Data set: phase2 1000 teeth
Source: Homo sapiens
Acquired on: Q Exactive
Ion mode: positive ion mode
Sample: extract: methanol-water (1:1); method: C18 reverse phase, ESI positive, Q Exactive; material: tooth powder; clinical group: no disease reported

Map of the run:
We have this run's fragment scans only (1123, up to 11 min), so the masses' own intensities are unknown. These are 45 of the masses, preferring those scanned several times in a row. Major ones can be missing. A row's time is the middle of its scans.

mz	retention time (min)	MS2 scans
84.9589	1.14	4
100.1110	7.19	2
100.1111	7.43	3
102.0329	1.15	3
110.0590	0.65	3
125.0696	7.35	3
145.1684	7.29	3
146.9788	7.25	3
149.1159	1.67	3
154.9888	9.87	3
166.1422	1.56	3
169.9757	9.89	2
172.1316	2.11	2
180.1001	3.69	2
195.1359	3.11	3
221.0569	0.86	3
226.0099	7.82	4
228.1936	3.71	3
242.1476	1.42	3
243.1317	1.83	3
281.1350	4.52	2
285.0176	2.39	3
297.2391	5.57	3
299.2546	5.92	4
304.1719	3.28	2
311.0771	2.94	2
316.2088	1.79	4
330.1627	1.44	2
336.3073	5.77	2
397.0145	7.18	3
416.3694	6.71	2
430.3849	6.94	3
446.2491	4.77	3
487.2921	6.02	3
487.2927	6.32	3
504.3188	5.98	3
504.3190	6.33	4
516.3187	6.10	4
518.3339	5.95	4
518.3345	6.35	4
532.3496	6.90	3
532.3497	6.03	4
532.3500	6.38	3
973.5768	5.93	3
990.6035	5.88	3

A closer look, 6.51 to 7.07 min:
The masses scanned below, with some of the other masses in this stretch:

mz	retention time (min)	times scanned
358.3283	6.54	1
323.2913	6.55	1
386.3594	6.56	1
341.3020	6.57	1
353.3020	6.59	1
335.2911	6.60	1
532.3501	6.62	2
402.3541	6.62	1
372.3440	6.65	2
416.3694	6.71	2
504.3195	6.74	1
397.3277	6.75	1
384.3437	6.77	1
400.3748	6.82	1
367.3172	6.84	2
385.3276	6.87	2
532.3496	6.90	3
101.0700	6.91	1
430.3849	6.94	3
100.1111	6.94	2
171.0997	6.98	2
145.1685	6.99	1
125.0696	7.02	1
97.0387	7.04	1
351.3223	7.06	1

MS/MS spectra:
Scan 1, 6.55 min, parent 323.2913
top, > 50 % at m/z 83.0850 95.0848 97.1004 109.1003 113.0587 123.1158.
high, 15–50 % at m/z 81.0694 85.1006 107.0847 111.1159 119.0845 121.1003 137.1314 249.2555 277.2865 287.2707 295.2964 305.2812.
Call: Ion formula C21H39O2+; adduct and structure open.
Annotated peaks: 305.2812 C21H37O+ (loss of H2O) | 295.2964 C20H39O+ (loss of CO) | 287.2707 C21H35+ (loss of 2 H2O) | 277.2865 C20H37+ (loss of CH2O2) | 249.2555 C18H33+ (loss of C3H6O2) | 137.1314 C10H17+ | 123.1158 C9H15+ | 121.1003 C9H13+ | 119.0845 C9H11+ | 113.0587 C6H9O2+ | 111.1159 C8H15+ | 109.1003 C8H13+ | 107.0847 C8H11+ | 97.1004 C7H13+ | 95.0848 C7H11+ | 85.1006 C6H13+ | 83.0850 C6H11+ | 81.0694 C6H9+

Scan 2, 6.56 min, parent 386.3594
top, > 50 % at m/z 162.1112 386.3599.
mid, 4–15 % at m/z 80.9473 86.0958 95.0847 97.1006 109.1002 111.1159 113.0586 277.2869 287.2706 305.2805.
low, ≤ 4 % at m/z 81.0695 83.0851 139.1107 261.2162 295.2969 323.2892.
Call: Ion formula C23H48NO3+; adduct and structure open.
Annotated peaks: 386.3599 precursor | 305.2805 C21H37O+ | 295.2969 C20H39O+ (loss of C3H9NO2) | 287.2706 C21H35+ | 277.2869 C20H37+ | 162.1112 C7H16NO3+ | 139.1107 C9H15O+ | 113.0586 C6H9O2+ | 111.1159 C8H15+ | 109.1002 C8H13+ | 97.1006 C7H13+ | 95.0847 C7H11+ | 86.0958 C5H12N+ | 83.0851 C6H11+ | 81.0695 C6H9+

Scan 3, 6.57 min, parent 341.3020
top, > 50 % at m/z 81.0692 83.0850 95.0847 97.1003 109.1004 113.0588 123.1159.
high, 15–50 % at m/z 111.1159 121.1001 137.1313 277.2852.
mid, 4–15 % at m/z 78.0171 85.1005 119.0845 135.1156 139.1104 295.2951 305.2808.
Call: Ion formula C21H41O3+; adduct and structure open.
Annotated peaks: 305.2808 C21H37O+ (loss of 2 H2O) | 139.1104 C9H15O+ | 137.1313 C10H17+ | 135.1156 C10H15+ | 123.1159 C9H15+ | 121.1001 C9H13+ | 119.0845 C9H11+ | 113.0588 C6H9O2+ | 111.1159 C8H15+ | 109.1004 C8H13+ | 97.1003 C7H13+ | 95.0847 C7H11+ | 85.1005 C6H13+ | 83.0850 C6H11+ | 81.0692 C6H9+

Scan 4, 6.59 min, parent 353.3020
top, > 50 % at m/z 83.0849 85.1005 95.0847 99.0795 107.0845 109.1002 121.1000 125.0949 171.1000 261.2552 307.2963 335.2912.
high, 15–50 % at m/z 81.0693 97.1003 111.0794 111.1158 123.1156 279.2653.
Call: Ion formula C22H41O3+; adduct and structure open.
Annotated peaks: 335.2912 C22H39O2+ (loss of H2O) | 307.2963 C21H39O+ (loss of CH2O2) | 279.2653 C19H35O+ (loss of C3H6O2) | 261.2552 C19H33+ (loss of C3H8O3) | 171.1000 C9H15O3+ | 125.0949 C8H13O+ | 123.1156 C9H15+ | 121.1000 C9H13+ | 111.1158 C8H15+ | 111.0794 C7H11O+ | 109.1002 C8H13+ | 107.0845 C8H11+ | 99.0795 C6H11O+ | 97.1003 C7H13+ | 95.0847 C7H11+ | 85.1005 C6H13+ | 83.0849 C6H11+ | 81.0693 C6H9+

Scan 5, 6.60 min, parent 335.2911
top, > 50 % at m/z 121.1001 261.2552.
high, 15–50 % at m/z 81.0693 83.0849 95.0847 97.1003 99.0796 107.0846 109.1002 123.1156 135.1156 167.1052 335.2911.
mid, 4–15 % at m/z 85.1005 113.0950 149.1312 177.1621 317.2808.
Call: Ion formula C22H39O2+; adduct and structure open.
Annotated peaks: 335.2911 precursor | 317.2808 C22H37O+ (loss of H2O) | 261.2552 C19H33+ (loss of C3H6O2) | 177.1621 C13H21+ | 167.1052 C10H15O2+ | 149.1312 C11H17+ | 135.1156 C10H15+ | 123.1156 C9H15+ | 121.1001 C9H13+ | 113.0950 C7H13O+ | 109.1002 C8H13+ | 107.0846 C8H11+ | 99.0796 C6H11O+ | 97.1003 C7H13+ | 95.0847 C7H11+ | 85.1005 C6H13+ | 83.0849 C6H11+ | 81.0693 C6H9+

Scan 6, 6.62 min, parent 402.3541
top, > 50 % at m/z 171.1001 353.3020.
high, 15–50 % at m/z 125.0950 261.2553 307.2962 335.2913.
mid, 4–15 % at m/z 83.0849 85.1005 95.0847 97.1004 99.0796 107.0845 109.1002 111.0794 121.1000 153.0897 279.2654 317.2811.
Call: Ion C23H48NO4+, likely [M+NH4]+ of C23H44O4; structure open.
Annotated peaks: 353.3020 C22H41O3+ | 335.2913 C22H39O2+ | 317.2811 C22H37O+ | 307.2962 C21H39O+ | 171.1001 C9H15O3+ | 153.0897 C9H13O2+ | 125.0950 C8H13O+ | 121.1000 C9H13+ | 111.0794 C7H11O+ | 109.1002 C8H13+ | 107.0845 C8H11+ | 99.0796 C6H11O+ | 97.1004 C7H13+ | 95.0847 C7H11+ | 85.1005 C6H13+ | 83.0849 C6H11+

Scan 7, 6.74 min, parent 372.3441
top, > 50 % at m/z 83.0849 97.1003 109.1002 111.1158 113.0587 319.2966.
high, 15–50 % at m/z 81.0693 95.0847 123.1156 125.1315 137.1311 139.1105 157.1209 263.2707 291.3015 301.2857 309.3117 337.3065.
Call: Ion C22H46NO3+, likely [M+NH4]+ of C22H42O3; structure open.
Annotated peaks: 337.3065 C22H41O2+ (loss of H2O + NH3) | 319.2966 C22H39O+ (loss of 2 H2O + NH3) | 309.3117 C21H41O+ (loss of CH5NO2) | 301.2857 C22H37+ | 291.3015 C21H39+ | 263.2707 C19H35+ | 157.1209 C9H17O2+ | 139.1105 C9H15O+ | 137.1311 C10H17+ | 125.1315 C9H17+ | 123.1156 C9H15+ | 113.0587 C6H9O2+ | 111.1158 C8H15+ | 109.1002 C8H13+ | 97.1003 C7H13+ | 95.0847 C7H11+ | 83.0849 C6H11+ | 81.0693 C6H9+

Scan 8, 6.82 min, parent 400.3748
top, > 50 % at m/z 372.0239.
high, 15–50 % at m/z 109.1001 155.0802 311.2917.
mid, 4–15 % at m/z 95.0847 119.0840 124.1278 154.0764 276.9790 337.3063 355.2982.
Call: Tentative composition C24H50NO3+.

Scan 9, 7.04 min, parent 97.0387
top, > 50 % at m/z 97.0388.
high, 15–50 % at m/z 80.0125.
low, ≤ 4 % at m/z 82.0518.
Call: Ion C4H5N2O+, likely [M+H]+ of C4H4N2O; structure open.
Candidates for C4H4N2O [M+H]+, with the chance of each: Pyrimidone, Oc1ncccn1 0.10 | 3(2H)-Pyridazinone, O=c1cccn[nH]1 0.03 | other 0.87
Annotated peaks: 97.0388 precursor | 80.0125 C4H2NO+ (loss of NH3)

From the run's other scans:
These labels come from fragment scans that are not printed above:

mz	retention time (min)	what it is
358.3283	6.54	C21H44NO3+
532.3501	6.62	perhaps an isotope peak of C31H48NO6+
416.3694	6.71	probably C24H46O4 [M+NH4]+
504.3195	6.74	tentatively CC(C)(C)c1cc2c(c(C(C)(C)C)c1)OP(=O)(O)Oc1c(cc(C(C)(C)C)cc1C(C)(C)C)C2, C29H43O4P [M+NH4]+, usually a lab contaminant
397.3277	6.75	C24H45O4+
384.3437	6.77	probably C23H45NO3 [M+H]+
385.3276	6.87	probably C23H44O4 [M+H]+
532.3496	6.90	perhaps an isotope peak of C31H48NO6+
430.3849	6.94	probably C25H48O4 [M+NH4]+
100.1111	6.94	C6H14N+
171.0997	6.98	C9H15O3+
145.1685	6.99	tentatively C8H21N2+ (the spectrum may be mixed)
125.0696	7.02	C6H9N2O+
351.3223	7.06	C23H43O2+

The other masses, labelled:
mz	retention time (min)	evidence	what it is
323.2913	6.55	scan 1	C21H39O2+
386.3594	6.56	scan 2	C23H48NO3+
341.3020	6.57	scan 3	C21H41O3+
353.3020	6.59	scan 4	C22H41O3+
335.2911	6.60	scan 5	C22H39O2+
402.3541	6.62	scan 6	probably C23H44O4 [M+NH4]+
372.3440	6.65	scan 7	probably C22H42O3 [M+NH4]+
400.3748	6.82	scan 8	tentatively C24H50NO3+
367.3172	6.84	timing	probably [M+H-H2O]+ of the molecule that gives 385.3276 (C23H44O4)
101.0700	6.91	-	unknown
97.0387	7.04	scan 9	probably C4H4N2O [M+H]+

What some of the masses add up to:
- At 6.87 min, 2 masses probably come from one molecule, C23H44O4: 385.3276 [M+H]+ and 367.3172 [M+H-H2O]+.